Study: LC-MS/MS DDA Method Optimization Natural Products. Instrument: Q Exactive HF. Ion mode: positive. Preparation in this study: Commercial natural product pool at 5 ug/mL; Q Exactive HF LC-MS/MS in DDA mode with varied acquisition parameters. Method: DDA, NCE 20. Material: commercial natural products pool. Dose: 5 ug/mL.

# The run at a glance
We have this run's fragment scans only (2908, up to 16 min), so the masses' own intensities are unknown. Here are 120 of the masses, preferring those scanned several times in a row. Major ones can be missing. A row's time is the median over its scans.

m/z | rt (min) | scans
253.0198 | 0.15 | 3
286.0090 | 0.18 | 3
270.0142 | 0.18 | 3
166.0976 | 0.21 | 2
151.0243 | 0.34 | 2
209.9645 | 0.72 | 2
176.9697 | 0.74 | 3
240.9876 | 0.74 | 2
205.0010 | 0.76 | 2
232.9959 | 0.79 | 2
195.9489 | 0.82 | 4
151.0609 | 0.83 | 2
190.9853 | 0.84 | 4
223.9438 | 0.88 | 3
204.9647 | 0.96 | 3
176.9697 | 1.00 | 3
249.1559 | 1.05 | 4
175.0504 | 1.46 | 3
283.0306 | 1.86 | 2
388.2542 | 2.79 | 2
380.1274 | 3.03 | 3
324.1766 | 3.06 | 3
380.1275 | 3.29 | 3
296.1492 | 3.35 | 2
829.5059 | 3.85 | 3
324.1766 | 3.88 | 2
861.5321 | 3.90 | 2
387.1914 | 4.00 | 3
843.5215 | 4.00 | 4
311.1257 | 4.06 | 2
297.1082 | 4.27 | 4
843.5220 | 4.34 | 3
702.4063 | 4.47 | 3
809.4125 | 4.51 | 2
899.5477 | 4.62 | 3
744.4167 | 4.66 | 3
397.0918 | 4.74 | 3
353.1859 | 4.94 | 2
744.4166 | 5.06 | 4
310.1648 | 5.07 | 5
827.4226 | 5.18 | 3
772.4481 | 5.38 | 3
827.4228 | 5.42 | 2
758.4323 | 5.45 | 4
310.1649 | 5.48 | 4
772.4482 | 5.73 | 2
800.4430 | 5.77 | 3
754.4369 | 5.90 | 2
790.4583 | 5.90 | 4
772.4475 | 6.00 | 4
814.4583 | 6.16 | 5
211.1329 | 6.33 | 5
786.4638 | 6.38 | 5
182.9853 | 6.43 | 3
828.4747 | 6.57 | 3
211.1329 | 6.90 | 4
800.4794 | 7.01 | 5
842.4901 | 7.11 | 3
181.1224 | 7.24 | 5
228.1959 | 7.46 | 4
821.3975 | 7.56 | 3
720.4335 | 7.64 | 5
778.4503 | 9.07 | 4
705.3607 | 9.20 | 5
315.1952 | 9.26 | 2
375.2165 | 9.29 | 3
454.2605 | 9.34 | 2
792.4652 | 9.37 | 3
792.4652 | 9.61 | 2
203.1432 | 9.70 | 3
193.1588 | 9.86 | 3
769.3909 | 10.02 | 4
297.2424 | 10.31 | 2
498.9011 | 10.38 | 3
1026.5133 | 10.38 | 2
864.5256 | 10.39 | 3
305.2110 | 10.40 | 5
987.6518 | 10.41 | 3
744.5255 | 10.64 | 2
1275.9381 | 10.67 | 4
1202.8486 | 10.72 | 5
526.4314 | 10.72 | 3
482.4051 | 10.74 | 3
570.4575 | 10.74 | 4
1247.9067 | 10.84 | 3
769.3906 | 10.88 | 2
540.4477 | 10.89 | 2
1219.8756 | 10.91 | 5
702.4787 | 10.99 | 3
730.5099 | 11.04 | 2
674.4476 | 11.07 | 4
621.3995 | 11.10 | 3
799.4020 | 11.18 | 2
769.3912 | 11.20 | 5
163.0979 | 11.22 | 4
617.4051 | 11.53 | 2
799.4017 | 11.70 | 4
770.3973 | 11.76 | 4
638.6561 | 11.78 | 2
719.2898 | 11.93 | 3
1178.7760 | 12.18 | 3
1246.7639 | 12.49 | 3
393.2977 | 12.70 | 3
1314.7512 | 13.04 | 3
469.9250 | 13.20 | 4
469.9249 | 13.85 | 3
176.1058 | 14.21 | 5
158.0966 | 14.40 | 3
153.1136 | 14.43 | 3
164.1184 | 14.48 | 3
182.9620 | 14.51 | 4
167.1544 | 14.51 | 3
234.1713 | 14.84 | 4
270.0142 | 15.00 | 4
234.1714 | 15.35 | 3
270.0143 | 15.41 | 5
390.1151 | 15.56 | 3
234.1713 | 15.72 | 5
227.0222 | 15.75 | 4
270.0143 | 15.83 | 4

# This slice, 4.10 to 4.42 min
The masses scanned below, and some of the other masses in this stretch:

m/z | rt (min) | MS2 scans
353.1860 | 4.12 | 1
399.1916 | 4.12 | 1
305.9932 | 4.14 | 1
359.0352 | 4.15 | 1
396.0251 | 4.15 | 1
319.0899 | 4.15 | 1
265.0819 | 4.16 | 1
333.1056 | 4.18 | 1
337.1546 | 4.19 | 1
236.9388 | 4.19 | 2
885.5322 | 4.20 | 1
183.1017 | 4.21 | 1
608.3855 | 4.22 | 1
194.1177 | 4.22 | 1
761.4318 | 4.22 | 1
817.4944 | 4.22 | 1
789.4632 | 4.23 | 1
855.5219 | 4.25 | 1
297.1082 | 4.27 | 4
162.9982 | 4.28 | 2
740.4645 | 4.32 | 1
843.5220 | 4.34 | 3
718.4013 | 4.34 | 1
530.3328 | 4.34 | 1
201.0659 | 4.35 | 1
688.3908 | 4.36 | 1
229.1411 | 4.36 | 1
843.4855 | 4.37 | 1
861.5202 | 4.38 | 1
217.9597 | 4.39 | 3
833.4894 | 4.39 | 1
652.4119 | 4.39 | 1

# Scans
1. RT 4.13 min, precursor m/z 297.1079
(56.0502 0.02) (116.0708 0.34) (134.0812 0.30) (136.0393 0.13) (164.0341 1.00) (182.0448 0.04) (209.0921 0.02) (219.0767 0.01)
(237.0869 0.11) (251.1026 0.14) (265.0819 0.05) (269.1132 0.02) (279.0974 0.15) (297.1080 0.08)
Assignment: Likely COC(=O)C(NC(=O)c1cccc(NC=O)c1O)C(C)O (C13H16N2O6, [M+H]+). Estimated probability 0.79. Class: Benzene and substituted derivatives.
Possible structures for C13H16N2O6 [M+H]+ (probability):
  0.79 COC(=O)C(NC(=O)c1cccc(NC=O)c1O)C(C)O
  0.21 something else
Annotated peaks:
  116.0708: C5H10NO2+
  134.0812: C5H12NO3+
  136.0393: C7H6NO2+
  164.0341: C8H6NO3+
  237.0869: C11H13N2O4+
  251.1026: C12H15N2O4+
  265.0819: C12H13N2O5+
  279.0974: C13H15N2O5+
  297.1080: C13H17N2O6+ (precursor)

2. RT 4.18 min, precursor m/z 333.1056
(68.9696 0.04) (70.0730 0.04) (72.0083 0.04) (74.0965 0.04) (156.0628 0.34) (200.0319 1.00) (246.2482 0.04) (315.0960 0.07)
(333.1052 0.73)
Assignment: Ion C14H18N2NaO6+, likely [M+Na]+ of C14H18N2O6; structure open. Estimated probability 0.72.
Annotated peaks:
  156.0628: C5H11NNaO3+
  200.0319: C9H7NNaO3+
  315.0960: C14H16N2NaO5+
  333.1052: C14H18N2NaO6+ (precursor)

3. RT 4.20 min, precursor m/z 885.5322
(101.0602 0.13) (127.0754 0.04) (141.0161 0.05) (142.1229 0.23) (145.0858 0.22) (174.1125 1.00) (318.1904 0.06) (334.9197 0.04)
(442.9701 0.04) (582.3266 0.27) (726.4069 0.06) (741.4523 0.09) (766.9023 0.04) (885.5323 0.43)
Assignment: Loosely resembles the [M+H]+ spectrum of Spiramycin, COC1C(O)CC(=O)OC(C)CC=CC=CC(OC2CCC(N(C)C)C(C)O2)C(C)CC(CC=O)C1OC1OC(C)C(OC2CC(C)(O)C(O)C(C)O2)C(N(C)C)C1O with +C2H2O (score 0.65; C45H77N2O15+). Low-mass fragments fit 174.1125 C8H16NO3+, 145.0858 C7H13O3+, 142.1229 C8H16NO+, 101.0602 C5H9O2+.

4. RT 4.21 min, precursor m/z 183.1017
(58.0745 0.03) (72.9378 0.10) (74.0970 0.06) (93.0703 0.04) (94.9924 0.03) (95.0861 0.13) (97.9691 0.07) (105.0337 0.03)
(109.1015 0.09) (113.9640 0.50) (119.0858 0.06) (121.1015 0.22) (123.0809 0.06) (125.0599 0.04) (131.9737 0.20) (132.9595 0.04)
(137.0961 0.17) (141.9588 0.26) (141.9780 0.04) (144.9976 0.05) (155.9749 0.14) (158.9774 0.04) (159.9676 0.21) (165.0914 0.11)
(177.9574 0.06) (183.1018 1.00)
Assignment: Ion formula C10H15O3+; adduct and structure open. This scan alone may not settle the call.

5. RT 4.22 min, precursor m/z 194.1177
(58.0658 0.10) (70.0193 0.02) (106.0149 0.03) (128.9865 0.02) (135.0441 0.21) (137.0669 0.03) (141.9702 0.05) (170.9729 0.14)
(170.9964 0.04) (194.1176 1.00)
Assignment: Ion formula C11H16NO2+; adduct and structure open. This scan alone may not settle the call.

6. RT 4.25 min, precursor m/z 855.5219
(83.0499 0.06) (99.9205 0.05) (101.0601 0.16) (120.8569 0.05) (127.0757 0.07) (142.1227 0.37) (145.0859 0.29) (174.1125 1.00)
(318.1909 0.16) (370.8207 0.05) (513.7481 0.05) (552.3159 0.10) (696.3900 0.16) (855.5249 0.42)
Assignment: Tentatively C=COC1C(O)CC(=O)OC(C)CC=CC=CC(OC2CCC(N(C)C)C(C)O2)C(C)CC(CC=O)C1OC1OC(C)C(OC2CC(C)(O)C(O)C(C)O2)C(N(C)C)C1O or a related isomer (C44H74N2O14, [M+H]+). Estimated probability 0.52.
Possible structures for C44H74N2O14 [M+H]+ (probability):
  0.35 C=COC1C(O)CC(=O)OC(C)CC=CC=CC(OC2CCC(N(C)C)C(C)O2)C(C)CC(CC=O)C1OC1OC(C)C(OC2CC(C)(O)C(O)C(C)O2)C(N(C)C)C1O
  0.29 17-Methylenespiramycin, C=C(C=O)C1CC(C)C(OC2CCC(N(C)C)C(C)O2)C=CC=CCC(C)OC(=O)CC(O)C(OC)C1OC1OC(C)C(OC2CC(C)(O)C(O)C(C)O2)C(N(C)C)C1O
  0.03 CC(=O)OC1CC(=O)OC(C)CC=CC=CC(OC2CCC(N(C)C)C(C)O2)C(C)CC(CC=O)C(OC2OC(C)C(OC3CC(C)(O)C(O)C(C)O3)C(N(C)C)C2O)C1
  0.33 something else
Annotated peaks:
  83.0499: C5H7O+
  101.0601: C5H9O2+
  127.0757: C7H11O2+
  142.1227: C8H16NO+
  145.0859: C7H13O3+
  174.1125: C8H16NO3+
  318.1909: C15H28NO6+
  552.3159: C29H46NO9+
  855.5249: C44H75N2O14+ (precursor)

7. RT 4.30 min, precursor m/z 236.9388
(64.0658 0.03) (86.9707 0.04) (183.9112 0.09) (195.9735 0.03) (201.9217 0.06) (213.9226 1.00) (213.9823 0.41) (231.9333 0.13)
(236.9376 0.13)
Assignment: Likely inorganic or metal-containing ion. Estimated probability 0.80.

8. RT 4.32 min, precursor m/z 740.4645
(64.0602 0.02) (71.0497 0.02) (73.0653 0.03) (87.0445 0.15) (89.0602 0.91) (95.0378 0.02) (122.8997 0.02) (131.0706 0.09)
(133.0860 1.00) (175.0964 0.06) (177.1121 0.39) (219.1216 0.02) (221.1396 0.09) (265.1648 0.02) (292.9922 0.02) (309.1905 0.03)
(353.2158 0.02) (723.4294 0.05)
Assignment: Likely HO-PEG16-OH, OCCOCCOCCOCCOCCOCCOCCOCCOCCOCCOCCOCCOCCOCCOCCOCCO (C32H66O17, [M+NH4]+). Estimated probability 0.82. Class: Organooxygen compounds.
Possible structures for C32H66O17 [M+NH4]+ (probability):
  0.82 HO-PEG16-OH, OCCOCCOCCOCCOCCOCCOCCOCCOCCOCCOCCOCCOCCOCCOCCOCCO
  0.18 something else
Annotated peaks:
  87.0445: C4H7O2+
  89.0602: C4H9O2+
  131.0706: C6H11O3+
  133.0860: C6H13O3+
  175.0964: C8H15O4+
  177.1121: C8H17O4+

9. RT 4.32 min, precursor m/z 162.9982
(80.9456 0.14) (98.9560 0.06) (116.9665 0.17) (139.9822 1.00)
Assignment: Likely inorganic or metal-containing ion. Estimated probability 0.80.

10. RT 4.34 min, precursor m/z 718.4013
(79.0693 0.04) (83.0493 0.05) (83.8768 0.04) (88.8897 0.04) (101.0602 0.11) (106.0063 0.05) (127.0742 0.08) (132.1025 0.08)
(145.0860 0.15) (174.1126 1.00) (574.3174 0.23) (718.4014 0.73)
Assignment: Tentatively COC1C(O)CC(=O)OC(C)C(O)C=CC=CC(O)C(C)CC(CC=O)C1OC1OC(C)C(OC2CC(C)(O)C(O)C(C)O2)C(N(C)C)C1O or a related isomer (C35H59NO14, [M+H]+). Estimated probability 0.52. Class: Organooxygen compounds.
Possible structures for C35H59NO14 [M+H]+ (probability):
  0.35 COC1C(O)CC(=O)OC(C)C(O)C=CC=CC(O)C(C)CC(CC=O)C1OC1OC(C)C(OC2CC(C)(O)C(O)C(C)O2)C(N(C)C)C1O
  0.65 something else
Annotated peaks:
  83.0493: C5H7O+
  101.0602: C5H9O2+
  132.1025: C6H14NO2+
  145.0860: C7H13O3+
  174.1126: C8H16NO3+
  718.4014: C35H60NO14+ (precursor)

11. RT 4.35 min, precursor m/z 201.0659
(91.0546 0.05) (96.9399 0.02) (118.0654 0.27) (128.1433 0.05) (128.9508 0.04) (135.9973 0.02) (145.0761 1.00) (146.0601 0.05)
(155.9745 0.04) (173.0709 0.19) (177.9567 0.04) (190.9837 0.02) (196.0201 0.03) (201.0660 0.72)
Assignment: Ion formula C11H9N2O2+; adduct and structure open. Estimated probability 1.00.
Annotated peaks:
  91.0546: C7H7+
  118.0654: C8H8N+
  145.0761: C9H9N2+
  146.0601: C9H8NO+
  173.0709: C10H9N2O+
  201.0660: C11H9N2O2+ (precursor)

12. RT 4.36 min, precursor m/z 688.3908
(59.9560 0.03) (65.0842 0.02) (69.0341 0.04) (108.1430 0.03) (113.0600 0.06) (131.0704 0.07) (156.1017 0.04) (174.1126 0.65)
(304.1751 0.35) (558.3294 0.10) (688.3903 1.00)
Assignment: Ion formula probably C34H58NO13+. Estimated probability 0.89. Class: Organooxygen compounds.
Annotated peaks:
  69.0341: C4H5O+
  113.0600: C6H9O2+
  131.0704: C6H11O3+
  156.1017: C8H14NO2+
  174.1126: C8H16NO3+
  304.1751: C14H26NO6+
  558.3294: C28H48NO10+
  688.3903: C34H58NO13+ (precursor)

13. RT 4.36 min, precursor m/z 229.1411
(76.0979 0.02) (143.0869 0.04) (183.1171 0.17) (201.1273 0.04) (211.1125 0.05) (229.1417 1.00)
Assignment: Ion formula C10H22NaO4+; adduct and structure open. Another ion of the same compound would help confirm this.

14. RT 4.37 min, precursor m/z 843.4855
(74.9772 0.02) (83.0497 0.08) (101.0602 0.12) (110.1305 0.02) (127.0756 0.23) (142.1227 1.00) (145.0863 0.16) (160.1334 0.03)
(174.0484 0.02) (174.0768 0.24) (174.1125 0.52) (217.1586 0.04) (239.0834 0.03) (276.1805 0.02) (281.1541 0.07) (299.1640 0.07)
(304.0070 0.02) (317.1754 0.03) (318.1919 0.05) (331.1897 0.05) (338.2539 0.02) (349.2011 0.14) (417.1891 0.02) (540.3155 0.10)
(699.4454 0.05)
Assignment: Ion formula probably C42H71N2O15+. Estimated probability 0.90.
Annotated peaks:
  83.0497: C5H7O+
  101.0602: C5H9O2+
  127.0756: C7H11O2+
  142.1227: C8H16NO+
  145.0863: C7H13O3+
  174.0768: C7H12NO4+
  174.1125: C8H16NO3+
  217.1586: C15H21O+
  281.1541: C19H21O2+
  299.1640: C19H23O3+
  318.1919: C15H28NO6+
  349.2011: C20H29O5+

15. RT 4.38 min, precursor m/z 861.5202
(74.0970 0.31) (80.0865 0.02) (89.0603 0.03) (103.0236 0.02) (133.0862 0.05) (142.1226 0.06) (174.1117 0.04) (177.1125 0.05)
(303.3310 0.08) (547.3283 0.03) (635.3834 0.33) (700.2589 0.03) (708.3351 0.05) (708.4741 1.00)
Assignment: Low-mass fragments fit 142.1226 C8H16NO+, 133.0862 C6H13O3+.

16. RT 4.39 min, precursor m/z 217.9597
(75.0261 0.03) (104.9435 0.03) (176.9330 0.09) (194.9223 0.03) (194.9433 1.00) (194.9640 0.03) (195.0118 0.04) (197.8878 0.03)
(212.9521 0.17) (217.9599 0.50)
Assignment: Likely inorganic or metal-containing ion. Estimated probability 0.80.

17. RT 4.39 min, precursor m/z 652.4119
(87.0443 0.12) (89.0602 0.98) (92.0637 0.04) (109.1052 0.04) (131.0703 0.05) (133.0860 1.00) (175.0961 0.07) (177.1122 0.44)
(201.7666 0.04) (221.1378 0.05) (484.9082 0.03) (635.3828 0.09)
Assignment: Level 3: C28H58O15 | [M+NH4]+ | HO-PEG14-OH or isomer | OCCOCCOCCOCCOCCOCCOCCOCCOCCOCCOCCOCCOCCOCCO.
Annotated peaks:
  87.0443: C4H7O2+
  89.0602: C4H9O2+
  131.0703: C6H11O3+
  133.0860: C6H13O3+
  175.0961: C8H15O4+
  177.1122: C8H17O4+
  221.1378: C10H21O5+

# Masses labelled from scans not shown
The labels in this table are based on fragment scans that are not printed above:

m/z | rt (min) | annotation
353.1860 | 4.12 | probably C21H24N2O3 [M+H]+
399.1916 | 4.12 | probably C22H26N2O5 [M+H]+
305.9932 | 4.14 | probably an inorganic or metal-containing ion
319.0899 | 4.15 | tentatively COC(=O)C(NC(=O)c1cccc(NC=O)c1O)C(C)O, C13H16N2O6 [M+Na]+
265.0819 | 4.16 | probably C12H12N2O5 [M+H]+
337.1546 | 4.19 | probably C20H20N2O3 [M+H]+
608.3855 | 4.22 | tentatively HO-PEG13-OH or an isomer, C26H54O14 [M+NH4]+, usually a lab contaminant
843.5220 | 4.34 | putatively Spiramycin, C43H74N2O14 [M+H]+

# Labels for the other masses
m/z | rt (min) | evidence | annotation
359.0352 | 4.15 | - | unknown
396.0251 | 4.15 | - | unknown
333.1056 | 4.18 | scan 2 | probably C14H18N2O6 [M+Na]+
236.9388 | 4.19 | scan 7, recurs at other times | probably an inorganic or metal-containing ion (perhaps background, or a peak's tail)
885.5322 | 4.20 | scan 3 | unknown
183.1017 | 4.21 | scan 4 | probably C10H15O3+
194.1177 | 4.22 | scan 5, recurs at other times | probably C11H16NO2+ (perhaps background, or a peak's tail)
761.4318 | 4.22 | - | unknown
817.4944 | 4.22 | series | probably an ethoxylated polymer, in a series 44.026 Da apart in neutral mass
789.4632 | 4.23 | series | probably an ethoxylated polymer, in a series 44.026 Da apart in neutral mass
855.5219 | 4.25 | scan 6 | tentatively C=COC1C(O)CC(=O)OC(C)CC=CC=CC(OC2CCC(N(C)C)C(C)O2)C(C)CC(CC=O)C1OC1OC(C)C(OC2CC(C)(O)C(O)C(C)O2)C(N(C)C)C1O or an isomer, C44H74N2O14 [M+H]+
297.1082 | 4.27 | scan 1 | likely COC(=O)C(NC(=O)c1cccc(NC=O)c1O)C(C)O, C13H16N2O6 [M+H]+
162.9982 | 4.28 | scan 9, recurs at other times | probably an inorganic or metal-containing ion (perhaps background, or a peak's tail)
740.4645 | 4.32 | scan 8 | likely HO-PEG16-OH, C32H66O17 [M+NH4]+, usually a lab contaminant
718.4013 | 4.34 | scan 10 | tentatively COC1C(O)CC(=O)OC(C)C(O)C=CC=CC(O)C(C)CC(CC=O)C1OC1OC(C)C(OC2CC(C)(O)C(O)C(C)O2)C(N(C)C)C1O or an isomer, C35H59NO14 [M+H]+
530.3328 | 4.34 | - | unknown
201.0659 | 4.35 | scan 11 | C11H9N2O2+
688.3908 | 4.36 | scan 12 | tentatively C34H58NO13+
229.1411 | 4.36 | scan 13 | probably C10H22NaO4+
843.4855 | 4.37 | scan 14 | tentatively C42H71N2O15+
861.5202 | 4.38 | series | probably an ethoxylated polymer, in a series 44.026 Da apart in neutral mass
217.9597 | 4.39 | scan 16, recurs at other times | probably an inorganic or metal-containing ion (perhaps background, or a peak's tail)
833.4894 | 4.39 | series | probably an ethoxylated polymer, in a series 44.026 Da apart in neutral mass
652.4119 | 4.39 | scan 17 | tentatively HO-PEG14-OH or an isomer, C28H58O15 [M+NH4]+, usually a lab contaminant